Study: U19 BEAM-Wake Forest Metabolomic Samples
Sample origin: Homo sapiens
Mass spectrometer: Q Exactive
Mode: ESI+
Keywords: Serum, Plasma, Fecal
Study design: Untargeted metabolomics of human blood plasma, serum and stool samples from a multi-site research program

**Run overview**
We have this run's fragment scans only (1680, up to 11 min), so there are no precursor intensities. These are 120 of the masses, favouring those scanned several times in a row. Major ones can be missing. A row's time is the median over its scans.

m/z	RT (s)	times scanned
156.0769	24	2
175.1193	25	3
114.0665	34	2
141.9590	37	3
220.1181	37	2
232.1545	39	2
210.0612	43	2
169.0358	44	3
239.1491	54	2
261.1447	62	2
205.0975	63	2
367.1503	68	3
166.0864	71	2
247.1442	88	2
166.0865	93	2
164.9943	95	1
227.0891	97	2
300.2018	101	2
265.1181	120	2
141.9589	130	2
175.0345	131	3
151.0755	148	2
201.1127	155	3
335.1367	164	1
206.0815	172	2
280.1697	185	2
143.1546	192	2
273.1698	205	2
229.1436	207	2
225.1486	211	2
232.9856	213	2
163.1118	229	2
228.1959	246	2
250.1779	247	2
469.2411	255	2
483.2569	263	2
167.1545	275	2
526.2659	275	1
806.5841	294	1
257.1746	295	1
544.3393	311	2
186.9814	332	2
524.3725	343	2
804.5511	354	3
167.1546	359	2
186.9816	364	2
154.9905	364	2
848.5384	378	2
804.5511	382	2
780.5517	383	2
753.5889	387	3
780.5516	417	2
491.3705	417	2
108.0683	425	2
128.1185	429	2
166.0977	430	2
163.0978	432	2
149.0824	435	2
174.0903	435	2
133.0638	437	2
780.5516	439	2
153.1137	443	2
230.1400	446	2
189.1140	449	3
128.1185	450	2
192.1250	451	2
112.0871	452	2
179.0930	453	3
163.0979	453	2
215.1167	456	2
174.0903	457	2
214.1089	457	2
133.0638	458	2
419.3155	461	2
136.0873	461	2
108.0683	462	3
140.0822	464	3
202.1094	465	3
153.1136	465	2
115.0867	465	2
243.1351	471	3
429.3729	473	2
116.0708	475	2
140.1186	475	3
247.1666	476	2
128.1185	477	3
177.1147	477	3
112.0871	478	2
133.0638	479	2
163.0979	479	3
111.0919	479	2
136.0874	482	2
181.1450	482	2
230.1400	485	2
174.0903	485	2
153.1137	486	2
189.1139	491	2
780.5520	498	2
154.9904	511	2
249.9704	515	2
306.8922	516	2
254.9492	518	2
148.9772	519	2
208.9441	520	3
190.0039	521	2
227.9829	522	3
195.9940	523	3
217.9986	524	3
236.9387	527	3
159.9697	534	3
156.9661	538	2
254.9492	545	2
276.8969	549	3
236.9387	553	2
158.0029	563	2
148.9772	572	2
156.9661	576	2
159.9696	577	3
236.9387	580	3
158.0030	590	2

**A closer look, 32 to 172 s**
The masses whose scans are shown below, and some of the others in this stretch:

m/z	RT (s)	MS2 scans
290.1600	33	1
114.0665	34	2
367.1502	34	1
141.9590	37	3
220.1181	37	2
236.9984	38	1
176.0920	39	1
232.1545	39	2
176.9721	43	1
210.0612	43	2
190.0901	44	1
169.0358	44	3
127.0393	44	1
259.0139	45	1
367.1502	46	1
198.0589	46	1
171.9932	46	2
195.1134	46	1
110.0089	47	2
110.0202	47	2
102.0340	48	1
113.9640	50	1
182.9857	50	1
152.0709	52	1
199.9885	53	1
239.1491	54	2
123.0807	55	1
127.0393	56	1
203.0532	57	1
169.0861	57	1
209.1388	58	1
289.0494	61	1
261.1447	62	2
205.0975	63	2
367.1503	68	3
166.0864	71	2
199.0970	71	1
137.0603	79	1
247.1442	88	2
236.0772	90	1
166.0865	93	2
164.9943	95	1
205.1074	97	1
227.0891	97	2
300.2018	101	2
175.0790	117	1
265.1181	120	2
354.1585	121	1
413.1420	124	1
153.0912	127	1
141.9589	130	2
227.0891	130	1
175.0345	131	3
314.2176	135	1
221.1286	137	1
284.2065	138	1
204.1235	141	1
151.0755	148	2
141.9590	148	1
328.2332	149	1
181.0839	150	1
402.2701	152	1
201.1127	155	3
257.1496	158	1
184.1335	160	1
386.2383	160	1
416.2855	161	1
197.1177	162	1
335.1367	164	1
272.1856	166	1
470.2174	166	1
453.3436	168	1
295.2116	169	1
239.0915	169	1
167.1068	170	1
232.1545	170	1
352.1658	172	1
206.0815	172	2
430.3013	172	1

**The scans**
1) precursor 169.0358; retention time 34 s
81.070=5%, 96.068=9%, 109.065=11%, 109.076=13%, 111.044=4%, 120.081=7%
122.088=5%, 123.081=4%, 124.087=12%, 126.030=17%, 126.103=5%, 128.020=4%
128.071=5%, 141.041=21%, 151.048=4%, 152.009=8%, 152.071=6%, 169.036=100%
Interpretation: [M+H]+ of C5H4N4O3; best candidate, uncertain: Uric acid, O=c1[nH]c(=O)c2[nH]c(O)nc2[nH]1.

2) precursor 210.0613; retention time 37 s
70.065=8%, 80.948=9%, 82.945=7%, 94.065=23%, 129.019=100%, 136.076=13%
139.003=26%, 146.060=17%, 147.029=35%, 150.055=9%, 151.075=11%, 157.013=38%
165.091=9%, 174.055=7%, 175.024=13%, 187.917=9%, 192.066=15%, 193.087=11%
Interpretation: [M+NH4]+ of C6H8O7; best candidate, uncertain: Citric acid, O=C(O)CC(O)(CC(=O)O)C(=O)O. (p = 0.56).
Candidates for C6H8O7 [M+NH4]+, with the chance of each:
- Citric acid, O=C(O)CC(O)(CC(=O)O)C(=O)O (56%)
- something else (44%)
Assigned peaks:
- 129.019 = C5H5O4+
- 147.029 = C5H7O5+ (loss of CH5NO2)
- 157.013 = C6H5O5+ (loss of 2 H2O + NH3)
- 175.024 = C6H7O6+ (loss of H2O + NH3)

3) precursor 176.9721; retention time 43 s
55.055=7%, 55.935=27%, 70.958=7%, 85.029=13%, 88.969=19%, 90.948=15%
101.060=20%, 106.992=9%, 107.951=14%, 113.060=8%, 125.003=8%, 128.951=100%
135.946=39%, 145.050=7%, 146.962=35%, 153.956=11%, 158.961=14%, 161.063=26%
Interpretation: Likely inorganic or metal-containing ion. (p = 0.80)

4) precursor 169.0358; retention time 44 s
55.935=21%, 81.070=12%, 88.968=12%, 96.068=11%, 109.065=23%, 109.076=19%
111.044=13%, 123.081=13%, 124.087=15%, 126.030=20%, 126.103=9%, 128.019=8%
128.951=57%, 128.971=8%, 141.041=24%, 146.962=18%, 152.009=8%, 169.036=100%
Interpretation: Tentative composition C5H5N4O3+. Some main peaks are unassigned, so the spectrum may be mixed.

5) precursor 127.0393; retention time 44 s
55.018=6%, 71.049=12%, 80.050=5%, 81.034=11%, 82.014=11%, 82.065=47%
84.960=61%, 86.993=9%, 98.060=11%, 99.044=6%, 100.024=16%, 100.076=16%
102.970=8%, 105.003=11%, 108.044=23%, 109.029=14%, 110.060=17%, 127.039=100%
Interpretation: The ion is C6H7O3+. This scan alone may not settle the call. Some main peaks are unassigned, so the spectrum may be mixed.

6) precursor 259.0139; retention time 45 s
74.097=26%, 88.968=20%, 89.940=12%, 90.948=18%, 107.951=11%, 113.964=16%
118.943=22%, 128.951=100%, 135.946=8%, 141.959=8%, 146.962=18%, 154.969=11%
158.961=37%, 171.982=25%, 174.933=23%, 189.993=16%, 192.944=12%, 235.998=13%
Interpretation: Likely inorganic or metal-containing ion. (p = 0.80)

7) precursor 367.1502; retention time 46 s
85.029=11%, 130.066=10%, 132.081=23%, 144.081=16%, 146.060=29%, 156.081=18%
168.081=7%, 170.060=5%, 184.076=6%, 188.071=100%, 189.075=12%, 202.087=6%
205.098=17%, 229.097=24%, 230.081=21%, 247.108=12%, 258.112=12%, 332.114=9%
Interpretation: [M+H]+ of C17H22N2O7; best candidate, uncertain: Tryptophan 2-C-mannoside, NC(Cc1c(C2OC(CO)C(O)C(O)C2O)[nH]c2ccccc12)C(=O)O. (p = 0.51).
Candidates for C17H22N2O7 [M+H]+, with the chance of each:
- Tryptophan 2-C-mannoside, NC(Cc1c(C2OC(CO)C(O)C(O)C2O)[nH]c2ccccc12)C(=O)O (51%)
- 1-beta-D-Glucopyranosyl-L-tryptophan, NC(Cc1cn(C2OC(CO)C(O)C(O)C2O)c2ccccc12)C(=O)O (17%)
- something else (32%)
Assigned peaks:
- 85.029 = C4H5O2+
- 130.066 = C9H8N+
- 132.081 = C9H10N+
- 144.081 = C10H10N+
- 146.060 = C9H8NO+
- 156.081 = C11H10N+
- 168.081 = C12H10N+ (loss of C5H13NO7)
- 170.060 = C11H8NO+ (loss of C6H15NO6)
- 184.076 = C12H10NO+ (loss of C5H13NO6)
- 188.071 = C11H10NO2+ (loss of C6H13NO5)
- 202.087 = C12H12NO2+ (loss of C5H11NO5)
- 205.098 = C11H13N2O2+ (loss of C6H10O5)
- 229.097 = C13H13N2O2+ (loss of C4H10O5)
- 230.081 = C13H12NO3+ (loss of C4H11NO4)
- 247.108 = C13H15N2O3+ (loss of C4H8O4)
- 258.112 = C15H16NO3+ (loss of C2H7NO4)
- 332.114 = C17H18NO6+ (loss of H2O + NH3)

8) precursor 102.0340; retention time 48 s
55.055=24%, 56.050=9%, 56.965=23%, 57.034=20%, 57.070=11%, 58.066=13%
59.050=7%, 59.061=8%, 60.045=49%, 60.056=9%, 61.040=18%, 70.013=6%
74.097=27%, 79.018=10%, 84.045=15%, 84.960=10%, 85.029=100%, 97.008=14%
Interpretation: No formula scored well. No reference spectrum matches.

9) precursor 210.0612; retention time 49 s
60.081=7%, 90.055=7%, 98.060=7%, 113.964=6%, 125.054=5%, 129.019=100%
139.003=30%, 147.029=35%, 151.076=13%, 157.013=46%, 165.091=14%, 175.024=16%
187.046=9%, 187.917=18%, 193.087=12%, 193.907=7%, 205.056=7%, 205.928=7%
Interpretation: Likely Citric acid, O=C(O)CC(O)(CC(=O)O)C(=O)O (C6H8O7, [M+NH4]+). (p = 0.88).
Candidates for C6H8O7 [M+NH4]+, with the chance of each:
- Citric acid, O=C(O)CC(O)(CC(=O)O)C(=O)O (88%)
- something else (12%)
Assigned peaks:
- 129.019 = C5H5O4+
- 147.029 = C5H7O5+ (loss of CH5NO2)
- 157.013 = C6H5O5+ (loss of 2 H2O + NH3)
- 175.024 = C6H7O6+ (loss of H2O + NH3)

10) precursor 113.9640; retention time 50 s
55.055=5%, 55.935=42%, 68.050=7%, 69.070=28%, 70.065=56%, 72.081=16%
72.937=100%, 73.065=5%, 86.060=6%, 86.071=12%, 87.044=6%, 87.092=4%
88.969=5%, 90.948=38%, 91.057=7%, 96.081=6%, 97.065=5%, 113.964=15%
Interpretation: Reads as iron adduct ion (FeC2H4NO+). (p = 0.97)

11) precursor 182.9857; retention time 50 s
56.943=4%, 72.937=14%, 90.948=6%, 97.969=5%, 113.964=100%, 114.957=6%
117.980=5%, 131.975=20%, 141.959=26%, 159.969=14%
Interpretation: Likely inorganic or metal-containing ion. (p = 0.80)

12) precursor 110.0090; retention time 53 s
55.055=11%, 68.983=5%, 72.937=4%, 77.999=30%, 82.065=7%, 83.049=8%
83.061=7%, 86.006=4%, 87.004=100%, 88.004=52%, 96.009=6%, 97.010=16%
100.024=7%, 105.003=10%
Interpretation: Reads as magnesium adduct ion (MgC3H4NO2+). This scan alone may not settle the call. (p = 0.92)

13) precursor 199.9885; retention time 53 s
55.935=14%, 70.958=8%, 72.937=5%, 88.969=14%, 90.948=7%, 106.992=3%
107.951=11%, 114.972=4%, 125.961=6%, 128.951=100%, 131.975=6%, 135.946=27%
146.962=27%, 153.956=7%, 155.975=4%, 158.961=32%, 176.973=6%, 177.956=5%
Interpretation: Likely inorganic or metal-containing ion. (p = 0.80)

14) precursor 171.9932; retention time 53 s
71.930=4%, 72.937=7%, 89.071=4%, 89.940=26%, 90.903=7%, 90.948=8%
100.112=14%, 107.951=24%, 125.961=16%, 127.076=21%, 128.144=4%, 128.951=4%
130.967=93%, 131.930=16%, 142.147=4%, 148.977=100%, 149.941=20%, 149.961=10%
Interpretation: Likely inorganic or metal-containing ion. (p = 0.80)

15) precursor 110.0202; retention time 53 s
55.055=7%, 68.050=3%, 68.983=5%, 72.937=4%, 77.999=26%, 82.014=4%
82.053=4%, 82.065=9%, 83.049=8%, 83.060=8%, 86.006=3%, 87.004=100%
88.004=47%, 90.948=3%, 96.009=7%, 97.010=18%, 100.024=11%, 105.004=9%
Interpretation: Likely inorganic or metal-containing ion. (p = 0.91)

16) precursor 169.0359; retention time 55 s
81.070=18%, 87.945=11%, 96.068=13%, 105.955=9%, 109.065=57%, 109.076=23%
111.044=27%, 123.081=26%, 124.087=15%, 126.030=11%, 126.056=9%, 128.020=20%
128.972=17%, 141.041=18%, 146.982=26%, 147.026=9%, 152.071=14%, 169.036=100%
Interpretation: Tentative composition C5H5N4O3+. The call may need more than this one scan. Some main peaks are unassigned, so the spectrum may be mixed.

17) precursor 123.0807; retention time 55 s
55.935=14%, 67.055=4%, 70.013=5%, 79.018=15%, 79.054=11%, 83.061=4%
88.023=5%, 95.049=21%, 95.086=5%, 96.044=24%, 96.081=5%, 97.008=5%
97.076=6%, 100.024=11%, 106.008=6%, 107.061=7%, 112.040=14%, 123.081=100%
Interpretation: The ion is C8H11O+. Possibly formed in the source.

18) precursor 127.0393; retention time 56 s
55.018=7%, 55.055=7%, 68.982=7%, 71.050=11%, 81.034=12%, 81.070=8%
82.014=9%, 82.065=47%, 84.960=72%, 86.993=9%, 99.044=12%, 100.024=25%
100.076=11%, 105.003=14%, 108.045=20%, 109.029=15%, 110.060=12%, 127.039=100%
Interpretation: Tentative composition C6H7O3+. This scan alone may not settle the call. Some main peaks are unassigned, so the spectrum may be mixed.

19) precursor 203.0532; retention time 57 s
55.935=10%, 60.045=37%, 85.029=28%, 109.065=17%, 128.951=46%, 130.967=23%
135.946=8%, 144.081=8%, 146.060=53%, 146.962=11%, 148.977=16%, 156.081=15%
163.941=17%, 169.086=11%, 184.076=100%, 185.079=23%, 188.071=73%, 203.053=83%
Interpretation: Fragments with one fitting formula: 60.045 C2H6NO+. No formula scored well. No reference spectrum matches.

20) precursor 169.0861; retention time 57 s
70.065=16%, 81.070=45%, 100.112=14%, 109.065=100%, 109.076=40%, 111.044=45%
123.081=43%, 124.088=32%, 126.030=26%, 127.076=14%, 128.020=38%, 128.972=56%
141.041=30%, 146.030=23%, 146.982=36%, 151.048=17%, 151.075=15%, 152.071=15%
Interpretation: Mass differences fit H2O to 151.075, C2H2O to 127.076, CH2O2 to 123.081, C2H4O2 to 109.065. Fragments with one fitting formula: 127.076 C7H11O2+, 124.088 C6H10N3+, 123.081 C8H11O+, 111.044 C6H7O2+, 109.076 C6H9N2+, 109.065 C7H9O+, 81.070 C6H9+. No formula scored well. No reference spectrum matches.

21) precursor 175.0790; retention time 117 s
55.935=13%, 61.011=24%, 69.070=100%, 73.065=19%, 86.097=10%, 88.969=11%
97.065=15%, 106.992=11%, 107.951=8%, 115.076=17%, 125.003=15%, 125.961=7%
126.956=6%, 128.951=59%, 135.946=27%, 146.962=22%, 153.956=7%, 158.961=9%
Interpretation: The ion is C8H15O2S+. This ion alone may not settle the call. (p = 0.93).
Assigned peaks:
- 61.011 = C2H5S+ (loss of C6H10O2)
- 69.070 = C5H9+ (loss of C3H6O2S)
- 73.065 = C4H9O+ (loss of C4H6OS)
- 88.969 = C2HO2S+ (loss of C6H14)
- 97.065 = C6H9O+ (loss of C2H6OS)
- 115.076 = C6H11O2+ (loss of C2H4S)

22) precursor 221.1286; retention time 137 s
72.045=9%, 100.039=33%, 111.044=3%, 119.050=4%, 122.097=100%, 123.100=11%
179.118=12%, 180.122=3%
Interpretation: C12H17N2O2+; most likely C12H16N2O2 as [M+H]+. No structure assigned. (p = 0.99). Class: Carboxylic acids and derivatives.
Assigned peaks:
- 72.045 = C3H6NO+ (loss of C9H11NO)
- 100.039 = C4H6NO2+ (loss of C8H11N)
- 122.097 = C8H12N+ (loss of C4H5NO2)
- 179.118 = C10H15N2O+ (loss of C2H2O)

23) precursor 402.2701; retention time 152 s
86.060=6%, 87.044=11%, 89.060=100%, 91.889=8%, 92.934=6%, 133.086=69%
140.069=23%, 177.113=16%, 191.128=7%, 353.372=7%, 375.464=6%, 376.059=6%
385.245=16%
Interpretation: C17H40NO9+; most likely C17H36O9 as [M+NH4]+. No structure assigned. (p = 0.95).
Candidates for C17H36O9 [M+NH4]+, with the chance of each:
- COCCOCCOCCOCCOCCOCCOCCOCCO (23%)
- OCCOCCOCCOCCCOCCOCCOCCOCCO (in silico) (6%)
- OCCOCCOCCCOCCOCCOCCOCCOCCO (in silico) (3%)
- something else (68%)
Assigned peaks:
- 87.044 = C4H7O2+
- 89.060 = C4H9O2+
- 133.086 = C6H13O3+
- 177.113 = C8H17O4+
- 191.128 = C9H19O4+
- 385.245 = C17H37O9+ (loss of NH3)

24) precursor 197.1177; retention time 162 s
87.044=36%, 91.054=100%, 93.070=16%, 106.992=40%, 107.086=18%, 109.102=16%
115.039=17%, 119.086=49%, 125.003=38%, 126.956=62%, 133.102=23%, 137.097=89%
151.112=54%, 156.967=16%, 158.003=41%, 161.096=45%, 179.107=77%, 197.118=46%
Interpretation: The ion is C11H17O3+. (p = 0.92).
Assigned peaks:
- 87.044 = C4H7O2+ (loss of C7H10O)
- 91.054 = C7H7+ (loss of C4H10O3)
- 93.070 = C7H9+ (loss of C4H8O3)
- 107.086 = C8H11+ (loss of C3H6O3)
- 109.102 = C8H13+ (loss of C3H4O3)
- 115.039 = C5H7O3+ (loss of C6H10)
- 119.086 = C9H11+ (loss of C2H6O3)
- 133.102 = C10H13+ (loss of CH2O2 + H2O)
- 137.097 = C9H13O+ (loss of C2H4O2)
- 151.112 = C10H15O+ (loss of CH2O2)
- 161.096 = C11H13O+ (loss of 2 H2O)
- 179.107 = C11H15O2+ (loss of H2O)
- 197.118 = C11H17O3+ (precursor)

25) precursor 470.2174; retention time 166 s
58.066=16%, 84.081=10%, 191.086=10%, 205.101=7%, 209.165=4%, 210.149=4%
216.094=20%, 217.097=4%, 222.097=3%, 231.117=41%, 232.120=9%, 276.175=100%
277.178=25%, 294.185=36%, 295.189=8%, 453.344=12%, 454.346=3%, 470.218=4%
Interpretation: C26H32NO7+; most likely C26H31NO7 as [M+H]+. No structure assigned. (p = 0.92). Class: Organooxygen compounds.
Candidates for C26H31NO7 [M+H]+, with the chance of each:
- CN(C)CCC=C1c2ccccc2CC(OC2OC(C(=O)O)C(O)C(O)C2O)c2ccccc21 (in silico) (18%)
- C[N+](C)(CCC=C1c2ccccc2CC(O)c2ccccc21)C1OC(C(=O)[O-])C(O)C(O)C1O (9%)
- something else (73%)
Assigned peaks:
- 58.066 = C3H8N+
- 84.081 = C5H10N+
- 191.086 = C15H11+
- 205.101 = C16H13+
- 216.094 = C17H12+•
- 231.117 = C18H15+
- 276.175 = C20H22N+ (loss of C6H10O7)
- 294.185 = C20H24NO+ (loss of C6H8O6)
- 470.218 = C26H32NO7+ (precursor)

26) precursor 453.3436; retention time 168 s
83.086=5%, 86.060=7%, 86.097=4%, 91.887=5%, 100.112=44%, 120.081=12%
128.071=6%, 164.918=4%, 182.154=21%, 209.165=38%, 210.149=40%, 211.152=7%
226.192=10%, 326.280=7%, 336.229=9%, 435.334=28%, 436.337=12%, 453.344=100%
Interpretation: The ion is C24H45N4O4+. (p = 1.00).
Assigned peaks:
- 83.086 = C6H11+
- 86.060 = C4H8NO+
- 86.097 = C5H12N+
- 100.112 = C6H14N+
- 120.081 = C8H10N+
- 128.071 = C6H10NO2+
- 182.154 = C11H20NO+
- 209.165 = C12H21N2O+
- 210.149 = C12H20NO2+
- 226.192 = C12H24N3O+
- 336.229 = C18H30N3O3+ (loss of C6H15NO)
- 435.334 = C24H43N4O3+ (loss of H2O)
- 453.344 = C24H45N4O4+ (precursor)

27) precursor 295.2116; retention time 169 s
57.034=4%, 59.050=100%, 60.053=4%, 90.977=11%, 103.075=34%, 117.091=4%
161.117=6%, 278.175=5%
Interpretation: C14H31O6+; most likely C14H30O6 as [M+H]+. No structure assigned. (p = 0.99).
Assigned peaks:
- 59.050 = C3H7O+
- 103.075 = C5H11O2+ (loss of C9H20O4)
- 117.091 = C6H13O2+ (loss of C8H18O4)
- 161.117 = C8H17O3+ (loss of C6H14O3)

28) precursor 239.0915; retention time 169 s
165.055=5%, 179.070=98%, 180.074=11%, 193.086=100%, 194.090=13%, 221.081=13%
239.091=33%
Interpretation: C12H15O5+; most likely C12H14O5 as [M+H]+. No structure assigned. (p = 0.79).
Candidates for C12H14O5 [M+H]+, with the chance of each:
- 3-carboxy-4-methyl-5-propylene-2-furanpropanoic acid, CC=Cc1oc(CCC(=O)O)c(C(=O)O)c1C (40%)
- 3,4-dimethyl-5-carboxyethyl-2-furanacrylic acid, Cc1c(C=CC(=O)O)oc(CCC(=O)O)c1C (5%)
- something else (55%)
Assigned peaks:
- 165.055 = C9H9O3+ (loss of C3H6O2)
- 179.070 = C10H11O3+ (loss of C2H4O2)
- 193.086 = C11H13O3+ (loss of CH2O2)
- 221.081 = C12H13O4+ (loss of H2O)
- 239.091 = C12H15O5+ (precursor)

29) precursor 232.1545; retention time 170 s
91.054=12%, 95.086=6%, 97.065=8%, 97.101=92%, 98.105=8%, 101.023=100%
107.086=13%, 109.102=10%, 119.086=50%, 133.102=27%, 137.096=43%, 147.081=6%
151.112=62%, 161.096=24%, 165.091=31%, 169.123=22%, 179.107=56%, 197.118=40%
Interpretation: C11H22NO4+; most likely C11H18O4 as [M+NH4]+. No structure assigned. (p = 0.97).
Candidates for C11H18O4 [M+NH4]+, with the chance of each:
- CC(=O)CCCCCC(=O)CCC(=O)O (in silico) (10%)
- something else (90%)
Assigned peaks:
- 91.054 = C7H7+
- 95.086 = C7H11+ (loss of C4H11NO4)
- 97.065 = C6H9O+ (loss of C5H13NO3)
- 97.101 = C7H13+ (loss of C4H9NO4)
- 101.023 = C4H5O3+ (loss of C7H17NO)
- 107.086 = C8H11+
- 109.102 = C8H13+ (loss of C3H9NO4)
- 119.086 = C9H11+
- 133.102 = C10H13+
- 137.096 = C9H13O+
- 147.081 = C10H11O+
- 151.112 = C10H15O+
- 161.096 = C11H13O+
- 165.091 = C10H13O2+
- 169.123 = C10H17O2+ (loss of CH5NO2)
- 179.107 = C11H15O2+ (loss of 2 H2O + NH3)
- 197.118 = C11H17O3+ (loss of H2O + NH3)

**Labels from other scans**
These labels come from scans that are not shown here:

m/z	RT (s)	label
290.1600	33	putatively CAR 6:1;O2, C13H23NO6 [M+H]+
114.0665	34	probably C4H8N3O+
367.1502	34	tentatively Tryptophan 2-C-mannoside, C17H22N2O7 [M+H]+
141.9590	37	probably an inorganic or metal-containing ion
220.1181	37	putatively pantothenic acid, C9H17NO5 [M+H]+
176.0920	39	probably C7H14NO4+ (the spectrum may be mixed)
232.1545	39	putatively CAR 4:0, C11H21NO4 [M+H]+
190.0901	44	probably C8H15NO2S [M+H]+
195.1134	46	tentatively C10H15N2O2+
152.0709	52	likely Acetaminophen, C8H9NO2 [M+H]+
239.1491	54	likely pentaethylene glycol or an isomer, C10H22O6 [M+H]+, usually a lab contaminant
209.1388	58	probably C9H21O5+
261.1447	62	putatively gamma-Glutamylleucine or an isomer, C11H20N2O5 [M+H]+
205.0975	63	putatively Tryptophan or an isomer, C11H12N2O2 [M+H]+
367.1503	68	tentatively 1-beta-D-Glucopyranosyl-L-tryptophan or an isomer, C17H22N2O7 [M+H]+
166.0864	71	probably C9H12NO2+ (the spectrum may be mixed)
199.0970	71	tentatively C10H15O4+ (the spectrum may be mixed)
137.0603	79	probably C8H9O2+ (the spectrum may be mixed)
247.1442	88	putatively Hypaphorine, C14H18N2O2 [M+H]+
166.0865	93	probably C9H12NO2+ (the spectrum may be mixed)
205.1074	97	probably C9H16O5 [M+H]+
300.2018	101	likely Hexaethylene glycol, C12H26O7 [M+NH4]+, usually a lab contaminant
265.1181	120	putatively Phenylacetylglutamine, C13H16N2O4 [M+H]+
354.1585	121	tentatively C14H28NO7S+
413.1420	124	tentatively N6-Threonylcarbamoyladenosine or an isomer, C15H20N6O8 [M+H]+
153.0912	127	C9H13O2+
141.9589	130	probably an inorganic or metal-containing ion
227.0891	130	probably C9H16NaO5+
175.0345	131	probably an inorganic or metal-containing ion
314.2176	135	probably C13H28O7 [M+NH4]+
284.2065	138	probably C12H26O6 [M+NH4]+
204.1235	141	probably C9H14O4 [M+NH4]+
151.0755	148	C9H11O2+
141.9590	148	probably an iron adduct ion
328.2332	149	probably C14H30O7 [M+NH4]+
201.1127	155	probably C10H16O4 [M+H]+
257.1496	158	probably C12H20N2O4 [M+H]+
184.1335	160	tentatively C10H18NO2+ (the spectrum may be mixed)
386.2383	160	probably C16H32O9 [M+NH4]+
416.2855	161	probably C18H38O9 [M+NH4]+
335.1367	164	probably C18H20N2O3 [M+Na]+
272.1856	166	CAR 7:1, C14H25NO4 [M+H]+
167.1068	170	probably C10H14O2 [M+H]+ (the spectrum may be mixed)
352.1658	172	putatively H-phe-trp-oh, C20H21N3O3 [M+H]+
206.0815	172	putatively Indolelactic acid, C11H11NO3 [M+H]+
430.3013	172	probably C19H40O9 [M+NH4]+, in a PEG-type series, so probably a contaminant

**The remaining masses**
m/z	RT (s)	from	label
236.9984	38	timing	probably [M+2Na-H]+ of the molecule that gives 210.0612 (likely Citric acid)
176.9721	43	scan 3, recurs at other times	probably an inorganic or metal-containing ion (perhaps background, or a peak's tail)
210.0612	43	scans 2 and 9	likely Citric acid, C6H8O7 [M+NH4]+
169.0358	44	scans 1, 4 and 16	tentatively Uric acid, C5H4N4O3 [M+H]+
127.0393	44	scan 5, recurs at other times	probably C6H7O3+ (the spectrum may be mixed) (perhaps background, or a peak's tail)
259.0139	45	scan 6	probably an inorganic or metal-containing ion
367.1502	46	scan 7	tentatively Tryptophan 2-C-mannoside, C17H22N2O7 [M+H]+
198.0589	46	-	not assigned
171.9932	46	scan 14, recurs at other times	probably an inorganic or metal-containing ion (perhaps background, or a peak's tail)
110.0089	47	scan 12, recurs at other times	probably a magnesium adduct ion (perhaps background, or a peak's tail)
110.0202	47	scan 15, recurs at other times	probably an inorganic or metal-containing ion (perhaps background, or a peak's tail)
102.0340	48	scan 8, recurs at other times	not assigned (perhaps background, or a peak's tail)
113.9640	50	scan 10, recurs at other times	probably an iron adduct ion (perhaps background, or a peak's tail)
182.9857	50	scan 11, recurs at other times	probably an inorganic or metal-containing ion (perhaps background, or a peak's tail)
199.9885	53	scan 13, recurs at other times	probably an inorganic or metal-containing ion (perhaps background, or a peak's tail)
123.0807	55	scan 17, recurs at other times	probably C8H11O+ (perhaps background, or a peak's tail)
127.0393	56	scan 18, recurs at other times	tentatively C6H7O3+ (the spectrum may be mixed) (perhaps background, or a peak's tail)
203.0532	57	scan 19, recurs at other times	not assigned (perhaps background, or a peak's tail)
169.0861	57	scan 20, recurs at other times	not assigned (perhaps background, or a peak's tail)
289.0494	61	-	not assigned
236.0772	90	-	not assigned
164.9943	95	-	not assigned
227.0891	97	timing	probably [M+Na]+ of the molecule that gives 205.1074 (C9H16O5)
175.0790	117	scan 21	probably C8H15O2S+
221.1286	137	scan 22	probably C12H16N2O2 [M+H]+
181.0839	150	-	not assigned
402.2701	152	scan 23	probably C17H36O9 [M+NH4]+
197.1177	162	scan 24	C11H17O3+
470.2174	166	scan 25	probably C26H31NO7 [M+H]+
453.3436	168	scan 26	C24H45N4O4+
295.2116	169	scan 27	probably C14H30O6 [M+H]+
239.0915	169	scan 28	probably C12H14O5 [M+H]+
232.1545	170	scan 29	probably C11H18O4 [M+NH4]+

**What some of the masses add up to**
- At 43 s, 2 masses probably come from one molecule, likely Citric acid (C6H8O7): 210.0612 [M+NH4]+ and 236.9984 [M+2Na-H]+.
- At 97 s, 2 masses probably come from one molecule, C9H16O5: 205.1074 [M+H]+ and 227.0891 [M+Na]+.